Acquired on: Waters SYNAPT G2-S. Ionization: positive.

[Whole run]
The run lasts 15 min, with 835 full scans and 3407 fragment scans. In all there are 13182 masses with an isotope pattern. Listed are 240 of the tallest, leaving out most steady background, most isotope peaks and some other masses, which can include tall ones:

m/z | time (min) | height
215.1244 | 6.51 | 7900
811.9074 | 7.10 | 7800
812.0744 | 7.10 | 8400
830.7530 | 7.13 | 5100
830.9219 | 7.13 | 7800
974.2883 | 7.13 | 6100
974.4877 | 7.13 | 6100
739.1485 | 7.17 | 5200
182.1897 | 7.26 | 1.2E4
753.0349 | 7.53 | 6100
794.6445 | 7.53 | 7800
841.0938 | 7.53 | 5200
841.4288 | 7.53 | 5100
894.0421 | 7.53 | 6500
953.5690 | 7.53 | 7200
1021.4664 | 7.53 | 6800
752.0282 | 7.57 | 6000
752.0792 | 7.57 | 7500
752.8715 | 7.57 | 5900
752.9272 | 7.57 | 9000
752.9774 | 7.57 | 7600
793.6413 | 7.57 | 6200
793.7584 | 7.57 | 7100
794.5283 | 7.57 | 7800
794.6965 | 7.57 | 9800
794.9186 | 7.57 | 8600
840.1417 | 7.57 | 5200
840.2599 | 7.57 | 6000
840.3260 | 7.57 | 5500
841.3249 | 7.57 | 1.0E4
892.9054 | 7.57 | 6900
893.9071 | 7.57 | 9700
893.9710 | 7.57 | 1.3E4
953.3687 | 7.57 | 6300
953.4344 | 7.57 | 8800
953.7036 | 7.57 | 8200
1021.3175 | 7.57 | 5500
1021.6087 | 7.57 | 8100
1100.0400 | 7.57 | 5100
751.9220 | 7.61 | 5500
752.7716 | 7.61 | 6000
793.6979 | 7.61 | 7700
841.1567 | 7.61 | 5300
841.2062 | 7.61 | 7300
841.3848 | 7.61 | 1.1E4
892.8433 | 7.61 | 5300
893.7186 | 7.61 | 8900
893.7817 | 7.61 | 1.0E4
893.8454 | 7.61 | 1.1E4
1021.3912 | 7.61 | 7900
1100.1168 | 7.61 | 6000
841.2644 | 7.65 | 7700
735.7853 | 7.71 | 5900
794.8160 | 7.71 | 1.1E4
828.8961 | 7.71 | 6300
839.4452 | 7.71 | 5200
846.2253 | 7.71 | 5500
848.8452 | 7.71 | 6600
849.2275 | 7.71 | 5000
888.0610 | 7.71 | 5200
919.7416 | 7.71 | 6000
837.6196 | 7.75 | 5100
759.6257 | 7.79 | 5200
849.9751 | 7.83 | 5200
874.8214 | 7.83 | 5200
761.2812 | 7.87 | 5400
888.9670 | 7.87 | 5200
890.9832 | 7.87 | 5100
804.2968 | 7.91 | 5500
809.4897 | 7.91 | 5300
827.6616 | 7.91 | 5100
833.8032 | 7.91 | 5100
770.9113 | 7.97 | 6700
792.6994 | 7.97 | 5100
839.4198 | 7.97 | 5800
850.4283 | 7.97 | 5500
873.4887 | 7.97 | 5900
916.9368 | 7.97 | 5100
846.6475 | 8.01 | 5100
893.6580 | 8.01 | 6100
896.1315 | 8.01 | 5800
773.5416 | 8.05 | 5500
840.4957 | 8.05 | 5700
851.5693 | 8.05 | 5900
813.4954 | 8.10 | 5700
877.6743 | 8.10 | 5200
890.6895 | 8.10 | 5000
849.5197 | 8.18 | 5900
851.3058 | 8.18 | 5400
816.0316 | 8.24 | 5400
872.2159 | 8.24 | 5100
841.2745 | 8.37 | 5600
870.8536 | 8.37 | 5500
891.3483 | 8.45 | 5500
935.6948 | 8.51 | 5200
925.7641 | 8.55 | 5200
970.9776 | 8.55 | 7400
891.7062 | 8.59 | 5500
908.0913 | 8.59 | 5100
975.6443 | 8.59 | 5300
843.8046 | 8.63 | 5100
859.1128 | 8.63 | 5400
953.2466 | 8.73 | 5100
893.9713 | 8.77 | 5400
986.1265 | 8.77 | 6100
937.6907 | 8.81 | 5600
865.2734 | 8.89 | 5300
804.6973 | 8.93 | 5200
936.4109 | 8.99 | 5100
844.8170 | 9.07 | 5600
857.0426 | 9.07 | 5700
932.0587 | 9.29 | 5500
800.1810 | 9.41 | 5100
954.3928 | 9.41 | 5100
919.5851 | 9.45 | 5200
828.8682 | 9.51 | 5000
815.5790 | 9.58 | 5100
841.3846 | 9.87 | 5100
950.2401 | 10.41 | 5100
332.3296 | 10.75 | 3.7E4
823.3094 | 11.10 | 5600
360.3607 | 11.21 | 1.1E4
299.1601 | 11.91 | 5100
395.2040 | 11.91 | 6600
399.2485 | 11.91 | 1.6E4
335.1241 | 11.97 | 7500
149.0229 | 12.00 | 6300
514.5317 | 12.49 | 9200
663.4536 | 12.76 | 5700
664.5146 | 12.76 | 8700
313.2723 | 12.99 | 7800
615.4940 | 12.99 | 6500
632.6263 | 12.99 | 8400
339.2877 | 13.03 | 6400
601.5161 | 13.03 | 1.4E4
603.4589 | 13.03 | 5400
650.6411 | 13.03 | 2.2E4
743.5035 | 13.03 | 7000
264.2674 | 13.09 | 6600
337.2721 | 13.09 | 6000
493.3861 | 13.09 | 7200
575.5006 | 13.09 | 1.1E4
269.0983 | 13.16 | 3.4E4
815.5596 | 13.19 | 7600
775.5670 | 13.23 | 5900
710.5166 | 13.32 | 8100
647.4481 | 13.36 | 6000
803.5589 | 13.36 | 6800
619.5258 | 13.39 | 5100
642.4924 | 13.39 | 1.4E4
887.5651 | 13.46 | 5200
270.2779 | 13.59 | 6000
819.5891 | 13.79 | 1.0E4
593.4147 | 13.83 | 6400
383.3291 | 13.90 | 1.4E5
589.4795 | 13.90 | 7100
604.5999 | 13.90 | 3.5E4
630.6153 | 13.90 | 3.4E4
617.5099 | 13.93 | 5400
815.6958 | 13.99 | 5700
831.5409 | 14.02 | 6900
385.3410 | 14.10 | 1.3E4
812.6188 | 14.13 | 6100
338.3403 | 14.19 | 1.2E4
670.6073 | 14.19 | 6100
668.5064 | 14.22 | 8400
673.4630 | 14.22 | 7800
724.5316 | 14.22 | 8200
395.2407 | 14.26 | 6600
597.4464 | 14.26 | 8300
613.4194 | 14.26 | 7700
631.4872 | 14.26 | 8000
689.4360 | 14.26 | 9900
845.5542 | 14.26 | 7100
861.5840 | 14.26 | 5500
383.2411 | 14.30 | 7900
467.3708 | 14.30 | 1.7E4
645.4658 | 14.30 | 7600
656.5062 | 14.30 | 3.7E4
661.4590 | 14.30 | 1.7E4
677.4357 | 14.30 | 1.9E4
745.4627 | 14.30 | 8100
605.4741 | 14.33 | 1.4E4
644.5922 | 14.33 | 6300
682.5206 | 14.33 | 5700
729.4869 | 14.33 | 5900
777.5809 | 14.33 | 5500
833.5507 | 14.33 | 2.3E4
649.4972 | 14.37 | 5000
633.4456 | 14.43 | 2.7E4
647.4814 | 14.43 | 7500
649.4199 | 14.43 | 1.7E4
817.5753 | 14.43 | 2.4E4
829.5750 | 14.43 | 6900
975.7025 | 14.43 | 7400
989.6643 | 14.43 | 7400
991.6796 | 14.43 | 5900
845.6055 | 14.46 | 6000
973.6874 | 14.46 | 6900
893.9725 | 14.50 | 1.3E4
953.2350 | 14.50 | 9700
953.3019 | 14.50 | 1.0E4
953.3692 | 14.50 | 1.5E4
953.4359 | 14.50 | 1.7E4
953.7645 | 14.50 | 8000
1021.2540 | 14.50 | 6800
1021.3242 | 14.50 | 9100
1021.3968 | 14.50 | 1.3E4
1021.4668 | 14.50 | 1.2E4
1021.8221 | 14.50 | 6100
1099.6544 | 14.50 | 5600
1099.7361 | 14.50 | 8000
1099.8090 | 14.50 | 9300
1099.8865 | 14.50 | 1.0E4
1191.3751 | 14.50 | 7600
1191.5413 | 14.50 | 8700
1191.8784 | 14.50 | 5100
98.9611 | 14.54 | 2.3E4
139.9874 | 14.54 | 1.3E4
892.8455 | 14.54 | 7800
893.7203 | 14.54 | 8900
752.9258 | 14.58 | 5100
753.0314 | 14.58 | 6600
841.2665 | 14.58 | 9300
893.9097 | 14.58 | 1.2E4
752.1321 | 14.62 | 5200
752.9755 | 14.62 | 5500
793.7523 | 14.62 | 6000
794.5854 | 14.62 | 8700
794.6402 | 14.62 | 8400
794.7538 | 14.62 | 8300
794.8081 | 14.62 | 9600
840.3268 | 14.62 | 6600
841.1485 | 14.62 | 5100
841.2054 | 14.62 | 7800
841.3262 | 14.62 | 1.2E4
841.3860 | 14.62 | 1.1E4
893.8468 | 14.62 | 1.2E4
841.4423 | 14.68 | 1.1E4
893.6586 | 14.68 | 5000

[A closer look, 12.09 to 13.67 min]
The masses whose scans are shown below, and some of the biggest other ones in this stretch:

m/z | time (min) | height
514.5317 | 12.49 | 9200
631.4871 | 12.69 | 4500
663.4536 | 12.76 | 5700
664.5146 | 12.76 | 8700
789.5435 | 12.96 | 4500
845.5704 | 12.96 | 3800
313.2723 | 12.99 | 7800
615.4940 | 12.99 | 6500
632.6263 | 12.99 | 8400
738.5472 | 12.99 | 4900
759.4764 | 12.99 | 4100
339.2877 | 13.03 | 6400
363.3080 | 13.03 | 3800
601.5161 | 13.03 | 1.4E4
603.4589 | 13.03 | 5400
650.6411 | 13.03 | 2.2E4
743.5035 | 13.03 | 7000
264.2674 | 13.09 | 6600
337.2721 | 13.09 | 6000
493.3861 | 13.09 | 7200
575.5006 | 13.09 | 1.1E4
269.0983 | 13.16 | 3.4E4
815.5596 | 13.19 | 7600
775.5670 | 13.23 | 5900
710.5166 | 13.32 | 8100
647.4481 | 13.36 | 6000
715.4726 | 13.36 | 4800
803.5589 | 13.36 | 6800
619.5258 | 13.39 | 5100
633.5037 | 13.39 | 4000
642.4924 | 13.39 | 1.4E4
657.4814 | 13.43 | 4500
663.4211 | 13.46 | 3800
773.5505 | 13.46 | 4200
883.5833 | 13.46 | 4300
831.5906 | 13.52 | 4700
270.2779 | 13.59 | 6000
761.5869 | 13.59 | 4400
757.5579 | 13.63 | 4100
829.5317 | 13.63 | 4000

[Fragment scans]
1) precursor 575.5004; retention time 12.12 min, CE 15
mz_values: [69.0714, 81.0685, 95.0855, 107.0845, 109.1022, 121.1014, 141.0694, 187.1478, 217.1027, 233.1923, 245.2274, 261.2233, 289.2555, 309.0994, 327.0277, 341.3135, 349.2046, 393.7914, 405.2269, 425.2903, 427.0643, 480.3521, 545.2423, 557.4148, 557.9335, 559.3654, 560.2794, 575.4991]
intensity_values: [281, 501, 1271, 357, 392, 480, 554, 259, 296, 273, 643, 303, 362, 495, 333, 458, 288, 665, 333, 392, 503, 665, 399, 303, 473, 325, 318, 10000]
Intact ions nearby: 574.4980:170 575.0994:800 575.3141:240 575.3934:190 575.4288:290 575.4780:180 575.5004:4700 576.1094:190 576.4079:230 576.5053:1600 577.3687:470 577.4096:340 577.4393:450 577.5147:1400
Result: Low-mass fragments fit 121.1014 C9H13+, 109.1022 C8H13+, 69.0714 C5H9+.

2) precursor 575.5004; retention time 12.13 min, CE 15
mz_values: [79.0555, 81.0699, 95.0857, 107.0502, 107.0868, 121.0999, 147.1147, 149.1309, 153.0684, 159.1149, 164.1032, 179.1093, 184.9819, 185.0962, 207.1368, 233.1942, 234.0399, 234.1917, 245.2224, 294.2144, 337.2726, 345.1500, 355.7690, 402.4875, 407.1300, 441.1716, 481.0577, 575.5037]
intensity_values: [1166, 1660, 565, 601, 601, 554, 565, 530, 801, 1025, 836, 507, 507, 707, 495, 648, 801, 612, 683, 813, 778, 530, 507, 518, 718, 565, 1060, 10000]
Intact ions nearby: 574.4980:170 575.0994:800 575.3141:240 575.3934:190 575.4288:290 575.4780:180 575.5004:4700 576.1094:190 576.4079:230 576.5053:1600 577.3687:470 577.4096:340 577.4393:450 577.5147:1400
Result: Low-mass fragments fit 107.0868 C8H11+, 95.0857 C7H11+, 79.0555 C6H7+.

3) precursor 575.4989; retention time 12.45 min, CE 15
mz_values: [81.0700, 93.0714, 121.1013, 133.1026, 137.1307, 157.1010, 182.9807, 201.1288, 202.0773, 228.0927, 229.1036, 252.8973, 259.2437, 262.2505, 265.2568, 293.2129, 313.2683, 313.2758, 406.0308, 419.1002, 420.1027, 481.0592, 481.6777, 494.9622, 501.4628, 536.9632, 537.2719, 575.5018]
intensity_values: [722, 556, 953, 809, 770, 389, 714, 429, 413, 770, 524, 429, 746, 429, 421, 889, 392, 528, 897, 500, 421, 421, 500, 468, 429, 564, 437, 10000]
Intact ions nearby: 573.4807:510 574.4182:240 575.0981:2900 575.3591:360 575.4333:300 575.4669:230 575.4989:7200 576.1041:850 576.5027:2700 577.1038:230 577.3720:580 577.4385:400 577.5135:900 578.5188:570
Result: Ion formula probably C37H67O4+. A better scan would help confirm this.

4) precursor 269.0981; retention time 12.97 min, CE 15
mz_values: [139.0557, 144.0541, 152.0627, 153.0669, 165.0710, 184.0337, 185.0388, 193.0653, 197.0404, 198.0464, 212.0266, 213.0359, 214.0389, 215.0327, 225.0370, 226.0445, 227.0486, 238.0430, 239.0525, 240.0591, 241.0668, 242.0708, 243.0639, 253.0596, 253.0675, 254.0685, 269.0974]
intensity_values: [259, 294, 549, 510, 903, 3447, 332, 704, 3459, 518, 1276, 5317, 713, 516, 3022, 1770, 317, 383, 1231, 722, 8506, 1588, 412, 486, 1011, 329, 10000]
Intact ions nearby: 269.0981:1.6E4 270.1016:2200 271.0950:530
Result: [M+H]+ of C17H16OS; best candidate, uncertain: 2,4-Diethyl-thioxanthen-9-one, CCc1cc(CC)c2sc3ccccc3c(=O)c2c1. A better scan would help confirm this.
Annotated peaks:
197.0404 C13H9S+
213.0359 C13H9OS+
225.0370 C14H9OS+
239.0525 C15H11OS+
241.0668 C15H13OS+
253.0675 C16H13OS+
269.0974 C17H17OS+ precursor
Candidates for C17H16OS [M+H]+, with the chance of each:
2,4-Diethyl-thioxanthen-9-one, CCc1cc(CC)c2sc3ccccc3c(=O)c2c1 0.56
none of these 0.44

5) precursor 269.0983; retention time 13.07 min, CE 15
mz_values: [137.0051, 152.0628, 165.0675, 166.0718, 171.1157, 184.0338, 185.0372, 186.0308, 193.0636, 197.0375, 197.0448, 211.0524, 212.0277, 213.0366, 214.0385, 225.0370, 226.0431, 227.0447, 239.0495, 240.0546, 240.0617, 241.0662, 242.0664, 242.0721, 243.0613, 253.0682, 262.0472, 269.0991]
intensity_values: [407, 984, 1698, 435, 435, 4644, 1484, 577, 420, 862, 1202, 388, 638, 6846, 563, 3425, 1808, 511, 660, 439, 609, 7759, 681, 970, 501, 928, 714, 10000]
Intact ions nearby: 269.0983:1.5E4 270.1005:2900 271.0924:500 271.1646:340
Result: [M+H]+ of C17H16OS; best candidate, uncertain: 2,4-Diethyl-thioxanthen-9-one, CCc1cc(CC)c2sc3ccccc3c(=O)c2c1. A better scan would help confirm this.
Annotated peaks:
137.0051 C7H5OS+
165.0675 C13H9+
171.1157 C13H15+
193.0636 C14H9O+
213.0366 C13H9OS+
225.0370 C14H9OS+
239.0495 C15H11OS+
241.0662 C15H13OS+
253.0682 C16H13OS+
269.0991 C17H17OS+ precursor
Candidates for C17H16OS [M+H]+, with the chance of each:
2,4-Diethyl-thioxanthen-9-one, CCc1cc(CC)c2sc3ccccc3c(=O)c2c1 0.68
none of these 0.32

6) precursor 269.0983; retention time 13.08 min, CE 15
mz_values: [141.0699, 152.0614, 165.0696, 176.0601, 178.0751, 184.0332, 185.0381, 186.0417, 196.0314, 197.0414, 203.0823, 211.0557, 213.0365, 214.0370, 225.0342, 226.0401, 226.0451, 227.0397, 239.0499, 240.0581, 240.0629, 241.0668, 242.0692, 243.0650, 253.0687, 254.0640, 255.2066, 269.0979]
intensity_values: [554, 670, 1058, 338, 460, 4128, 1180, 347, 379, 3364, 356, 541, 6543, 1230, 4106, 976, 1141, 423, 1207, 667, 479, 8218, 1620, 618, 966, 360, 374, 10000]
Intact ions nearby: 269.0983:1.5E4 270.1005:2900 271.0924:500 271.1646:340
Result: Likely 2,4-Diethyl-thioxanthen-9-one, CCc1cc(CC)c2sc3ccccc3c(=O)c2c1 (C17H16OS, [M+H]+). Likely class: Benzothiophenes. A better scan would help confirm this.
Annotated peaks:
141.0699 C11H9+
165.0696 C13H9+
197.0414 C13H9S+
203.0823 C16H11+
211.0557 C14H11S+
213.0365 C13H9OS+
225.0342 C14H9OS+
239.0499 C15H11OS+
241.0668 C15H13OS+
253.0687 C16H13OS+
269.0979 C17H17OS+ precursor
Candidates for C17H16OS [M+H]+, with the chance of each:
2,4-Diethyl-thioxanthen-9-one, CCc1cc(CC)c2sc3ccccc3c(=O)c2c1 0.74
none of these 0.26

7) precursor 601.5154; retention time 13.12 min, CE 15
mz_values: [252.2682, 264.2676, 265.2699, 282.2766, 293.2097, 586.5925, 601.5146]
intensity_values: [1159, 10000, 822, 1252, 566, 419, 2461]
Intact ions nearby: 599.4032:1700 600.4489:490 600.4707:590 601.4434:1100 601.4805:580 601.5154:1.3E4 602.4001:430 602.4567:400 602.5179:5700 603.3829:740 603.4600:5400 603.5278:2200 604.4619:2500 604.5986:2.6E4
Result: Ion formula probably C39H69O4+. A better scan would help confirm this. Some main peaks are unassigned, so the spectrum may be mixed.

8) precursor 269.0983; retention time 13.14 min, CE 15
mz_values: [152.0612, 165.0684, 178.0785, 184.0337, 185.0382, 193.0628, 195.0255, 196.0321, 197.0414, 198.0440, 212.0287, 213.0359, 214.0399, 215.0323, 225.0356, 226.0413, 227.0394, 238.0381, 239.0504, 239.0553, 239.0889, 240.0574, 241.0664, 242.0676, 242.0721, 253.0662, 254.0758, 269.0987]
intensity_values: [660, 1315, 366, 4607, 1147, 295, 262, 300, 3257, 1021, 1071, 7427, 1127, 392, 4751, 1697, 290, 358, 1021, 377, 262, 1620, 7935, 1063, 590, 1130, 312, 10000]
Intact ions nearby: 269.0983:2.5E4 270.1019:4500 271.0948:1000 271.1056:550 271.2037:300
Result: [M+H]+ of C17H16OS; best candidate, uncertain: 2,4-Diethyl-thioxanthen-9-one, CCc1cc(CC)c2sc3ccccc3c(=O)c2c1. Likely class: Benzothiophenes. A better scan would help confirm this.
Annotated peaks:
165.0684 C13H9+
197.0414 C13H9S+
213.0359 C13H9OS+
225.0356 C14H9OS+
239.0504 C15H11OS+
241.0664 C15H13OS+
253.0662 C16H13OS+
269.0987 C17H17OS+ precursor
Candidates for C17H16OS [M+H]+, with the chance of each:
2,4-Diethyl-thioxanthen-9-one, CCc1cc(CC)c2sc3ccccc3c(=O)c2c1 0.59
1,2-diethylthioxanthen-9-one, CCc1ccc2sc3ccccc3c(=O)c2c1CC 0.03
none of these 0.38

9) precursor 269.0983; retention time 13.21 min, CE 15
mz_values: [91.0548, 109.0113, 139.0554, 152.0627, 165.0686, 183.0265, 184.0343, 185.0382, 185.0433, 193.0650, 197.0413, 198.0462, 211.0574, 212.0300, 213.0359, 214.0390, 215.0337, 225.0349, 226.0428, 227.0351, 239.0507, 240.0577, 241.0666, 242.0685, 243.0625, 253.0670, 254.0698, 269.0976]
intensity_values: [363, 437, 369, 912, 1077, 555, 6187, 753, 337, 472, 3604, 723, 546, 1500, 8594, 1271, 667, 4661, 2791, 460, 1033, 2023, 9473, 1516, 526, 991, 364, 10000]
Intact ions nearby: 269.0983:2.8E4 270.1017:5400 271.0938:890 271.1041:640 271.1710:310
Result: [M+H]+ of C17H16OS; best candidate, uncertain: 2,4-Diethyl-thioxanthen-9-one, CCc1cc(CC)c2sc3ccccc3c(=O)c2c1. Likely class: Benzothiophenes. A better scan would help confirm this.
Annotated peaks:
109.0113 C6H5S+
165.0686 C13H9+
183.0265 C12H7S+
193.0650 C14H9O+
197.0413 C13H9S+
211.0574 C14H11S+
213.0359 C13H9OS+
225.0349 C14H9OS+
239.0507 C15H11OS+
241.0666 C15H13OS+
253.0670 C16H13OS+
269.0976 C17H17OS+ precursor
Candidates for C17H16OS [M+H]+, with the chance of each:
2,4-Diethyl-thioxanthen-9-one, CCc1cc(CC)c2sc3ccccc3c(=O)c2c1 0.54
1,2-diethylthioxanthen-9-one, CCc1ccc2sc3ccccc3c(=O)c2c1CC 0.04
none of these 0.42

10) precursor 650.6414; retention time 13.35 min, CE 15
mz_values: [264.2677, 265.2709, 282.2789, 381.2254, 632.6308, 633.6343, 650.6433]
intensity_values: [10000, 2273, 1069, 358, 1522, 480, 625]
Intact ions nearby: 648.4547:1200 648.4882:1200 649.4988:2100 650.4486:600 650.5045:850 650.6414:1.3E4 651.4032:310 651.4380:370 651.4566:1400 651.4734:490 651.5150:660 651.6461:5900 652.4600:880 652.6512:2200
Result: The fragments point to ceramide: Cer 18:1;O2/24:0, C42H83NO3, [M+H]+.
Annotated peaks:
264.2677 C18H34N+
282.2789 C18H36NO+
632.6308 C42H82NO2+
650.6433 C42H84NO3+ precursor

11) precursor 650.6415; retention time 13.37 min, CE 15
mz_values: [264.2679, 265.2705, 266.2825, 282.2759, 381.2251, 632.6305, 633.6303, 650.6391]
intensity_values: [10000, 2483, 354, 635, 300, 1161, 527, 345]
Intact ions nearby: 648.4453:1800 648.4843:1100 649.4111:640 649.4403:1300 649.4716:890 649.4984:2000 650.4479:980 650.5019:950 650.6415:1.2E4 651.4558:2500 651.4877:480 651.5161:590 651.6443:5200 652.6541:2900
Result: Fragments are those of a ceramide. Mass fits Cer 18:1;O2/24:0, C42H83NO3, as [M+H]+.
Annotated peaks:
264.2679 C18H34N+
282.2759 C18H36NO+
632.6305 C42H82NO2+
650.6391 C42H84NO3+ precursor

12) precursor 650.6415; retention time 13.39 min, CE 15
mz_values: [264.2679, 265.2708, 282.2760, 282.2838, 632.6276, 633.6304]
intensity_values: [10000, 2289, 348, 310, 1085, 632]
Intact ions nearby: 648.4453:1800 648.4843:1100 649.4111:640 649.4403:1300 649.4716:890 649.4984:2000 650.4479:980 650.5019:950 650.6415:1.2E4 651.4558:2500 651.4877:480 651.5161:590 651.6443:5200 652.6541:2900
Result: ceramide; Cer 18:1;O2/24:0; C42H83NO3; [M+H]+.
Annotated peaks:
264.2679 C18H34N+
632.6276 C42H82NO2+

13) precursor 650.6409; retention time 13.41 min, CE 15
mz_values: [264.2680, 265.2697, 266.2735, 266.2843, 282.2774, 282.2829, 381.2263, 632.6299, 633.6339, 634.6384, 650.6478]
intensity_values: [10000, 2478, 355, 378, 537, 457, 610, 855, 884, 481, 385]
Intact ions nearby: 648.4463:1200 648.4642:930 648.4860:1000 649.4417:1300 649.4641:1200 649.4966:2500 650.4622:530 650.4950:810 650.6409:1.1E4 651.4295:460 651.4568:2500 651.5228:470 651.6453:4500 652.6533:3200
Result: Cer 18:1;O2/24:0, C42H83NO3, [M+H]+; ceramide by its class-specific fragments.
Annotated peaks:
264.2680 C18H34N+
282.2774 C18H36NO+
632.6299 C42H82NO2+
650.6478 C42H84NO3+ precursor

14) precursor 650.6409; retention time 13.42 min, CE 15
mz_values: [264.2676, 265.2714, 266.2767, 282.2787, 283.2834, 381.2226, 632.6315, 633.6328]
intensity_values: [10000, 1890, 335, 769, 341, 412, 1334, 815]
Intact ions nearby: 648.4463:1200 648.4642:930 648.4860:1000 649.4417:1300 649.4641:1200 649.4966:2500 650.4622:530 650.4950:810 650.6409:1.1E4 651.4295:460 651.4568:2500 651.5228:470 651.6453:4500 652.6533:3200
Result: The fragments point to ceramide: Cer 18:1;O2/24:0, C42H83NO3, [M+H]+.
Annotated peaks:
264.2676 C18H34N+
282.2787 C18H36NO+
632.6315 C42H82NO2+

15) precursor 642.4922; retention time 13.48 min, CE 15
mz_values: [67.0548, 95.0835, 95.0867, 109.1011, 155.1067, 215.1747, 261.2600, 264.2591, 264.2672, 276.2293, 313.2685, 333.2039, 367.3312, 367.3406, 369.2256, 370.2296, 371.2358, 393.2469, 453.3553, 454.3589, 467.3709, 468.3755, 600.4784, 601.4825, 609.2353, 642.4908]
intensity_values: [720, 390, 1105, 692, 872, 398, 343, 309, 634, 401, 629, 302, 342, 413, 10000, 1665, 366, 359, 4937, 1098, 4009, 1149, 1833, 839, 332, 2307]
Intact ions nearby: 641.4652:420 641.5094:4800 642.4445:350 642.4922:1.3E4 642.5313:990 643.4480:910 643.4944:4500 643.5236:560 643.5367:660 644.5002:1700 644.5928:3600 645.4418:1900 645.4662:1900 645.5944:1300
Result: Candidate ion formulas, none certain: C36H68NO8+ 0.61. Assuming C36H68NO8+: fragment formulas: 600.4784 C34H66NO7+, 467.3709 C28H51O5+, 453.3553 C27H49O5+, 369.2256 C20H33O6+, 276.2293 C18H30NO+, 264.2672 C18H34N+, 155.1067 C9H15O2+, 109.1011 C8H13+, 95.0867 C7H11+, 67.0548 C5H7+. Precursor loses C2H2O to 600.4784.

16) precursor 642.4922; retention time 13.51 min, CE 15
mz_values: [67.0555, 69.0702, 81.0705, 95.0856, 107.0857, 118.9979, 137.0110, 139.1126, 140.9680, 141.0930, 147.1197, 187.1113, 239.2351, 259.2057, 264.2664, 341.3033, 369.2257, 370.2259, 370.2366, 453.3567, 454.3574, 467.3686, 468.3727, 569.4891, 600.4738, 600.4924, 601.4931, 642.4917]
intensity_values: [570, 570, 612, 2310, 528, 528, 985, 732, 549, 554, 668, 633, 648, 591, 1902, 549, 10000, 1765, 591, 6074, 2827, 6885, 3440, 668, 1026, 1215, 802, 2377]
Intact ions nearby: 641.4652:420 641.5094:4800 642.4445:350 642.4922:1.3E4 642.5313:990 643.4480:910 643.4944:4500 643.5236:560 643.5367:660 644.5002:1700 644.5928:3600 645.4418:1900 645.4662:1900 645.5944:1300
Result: Low-mass fragments fit 107.0857 C8H11+, 81.0705 C6H9+, 69.0702 C5H9+, 67.0555 C5H7+.

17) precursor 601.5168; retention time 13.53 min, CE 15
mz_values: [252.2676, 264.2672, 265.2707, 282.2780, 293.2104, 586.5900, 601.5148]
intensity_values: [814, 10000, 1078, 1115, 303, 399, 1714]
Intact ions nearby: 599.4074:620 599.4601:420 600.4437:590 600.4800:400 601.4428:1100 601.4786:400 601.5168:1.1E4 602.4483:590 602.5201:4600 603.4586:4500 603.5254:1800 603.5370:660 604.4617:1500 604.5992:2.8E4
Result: Ion formula probably C39H69O4+. The call may need more than this one scan. Some main peaks are unassigned, so the spectrum may be mixed.

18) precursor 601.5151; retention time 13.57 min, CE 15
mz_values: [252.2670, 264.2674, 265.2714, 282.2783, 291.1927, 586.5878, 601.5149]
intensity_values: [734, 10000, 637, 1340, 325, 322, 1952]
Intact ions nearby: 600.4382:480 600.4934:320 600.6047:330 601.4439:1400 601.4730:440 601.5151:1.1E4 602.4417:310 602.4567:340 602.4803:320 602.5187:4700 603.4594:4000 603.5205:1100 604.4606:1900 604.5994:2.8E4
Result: Candidate ion formulas, none certain: C34H69N2O6+ 0.47.

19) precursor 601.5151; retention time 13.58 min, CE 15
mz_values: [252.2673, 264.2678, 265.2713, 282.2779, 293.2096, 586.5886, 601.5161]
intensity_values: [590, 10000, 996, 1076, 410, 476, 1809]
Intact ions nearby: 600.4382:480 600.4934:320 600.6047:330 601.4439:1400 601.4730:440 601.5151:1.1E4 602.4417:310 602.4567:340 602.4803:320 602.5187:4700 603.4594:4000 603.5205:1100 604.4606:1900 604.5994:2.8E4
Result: Candidate ion formulas, none certain: C34H69N2O6+ 0.35.

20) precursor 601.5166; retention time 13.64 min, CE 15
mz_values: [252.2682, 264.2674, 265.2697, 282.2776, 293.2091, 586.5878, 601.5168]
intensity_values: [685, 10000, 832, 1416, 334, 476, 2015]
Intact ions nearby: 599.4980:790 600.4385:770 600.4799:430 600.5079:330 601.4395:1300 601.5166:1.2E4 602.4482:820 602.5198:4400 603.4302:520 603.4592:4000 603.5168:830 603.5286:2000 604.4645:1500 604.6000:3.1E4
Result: Candidate ion formulas, none certain: C34H69N2O6+ 0.16.

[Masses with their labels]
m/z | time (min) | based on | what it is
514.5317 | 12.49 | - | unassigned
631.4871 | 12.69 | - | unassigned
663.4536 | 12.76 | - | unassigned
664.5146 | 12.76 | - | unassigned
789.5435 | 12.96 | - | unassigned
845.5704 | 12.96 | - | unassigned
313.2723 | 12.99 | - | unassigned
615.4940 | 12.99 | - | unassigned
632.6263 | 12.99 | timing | probably [M+H-H2O]+ of the molecule that gives 650.6411 (Cer 18:1;O2/24:0)
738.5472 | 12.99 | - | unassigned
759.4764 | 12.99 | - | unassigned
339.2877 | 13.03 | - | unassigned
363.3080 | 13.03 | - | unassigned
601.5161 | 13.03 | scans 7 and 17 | tentatively C39H69O4+ (the spectrum may be mixed)
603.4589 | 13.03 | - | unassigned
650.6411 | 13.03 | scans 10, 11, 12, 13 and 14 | Cer 18:1;O2/24:0, C42H83NO3 [M+H]+
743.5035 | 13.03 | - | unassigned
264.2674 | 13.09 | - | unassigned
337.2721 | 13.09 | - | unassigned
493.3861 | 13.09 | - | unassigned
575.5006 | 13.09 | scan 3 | tentatively C37H67O4+
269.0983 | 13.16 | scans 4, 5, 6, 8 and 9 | likely 2,4-Diethyl-thioxanthen-9-one, C17H16OS [M+H]+, usually a lab contaminant
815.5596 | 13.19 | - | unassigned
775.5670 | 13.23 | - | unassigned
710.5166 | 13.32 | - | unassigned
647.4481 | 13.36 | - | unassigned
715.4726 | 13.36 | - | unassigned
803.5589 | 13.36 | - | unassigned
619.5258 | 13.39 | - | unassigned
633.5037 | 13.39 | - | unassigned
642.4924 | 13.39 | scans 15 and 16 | unassigned
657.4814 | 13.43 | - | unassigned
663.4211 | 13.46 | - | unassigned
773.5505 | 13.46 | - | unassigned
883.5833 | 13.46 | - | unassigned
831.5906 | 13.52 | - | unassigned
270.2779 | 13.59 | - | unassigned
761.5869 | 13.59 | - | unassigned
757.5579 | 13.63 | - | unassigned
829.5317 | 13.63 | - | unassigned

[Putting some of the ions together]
- At 13.03 min, 2 masses probably come from one molecule, Cer 18:1;O2/24:0 (C42H83NO3): 650.6411 [M+H]+ and 632.6263 [M+H-H2O]+.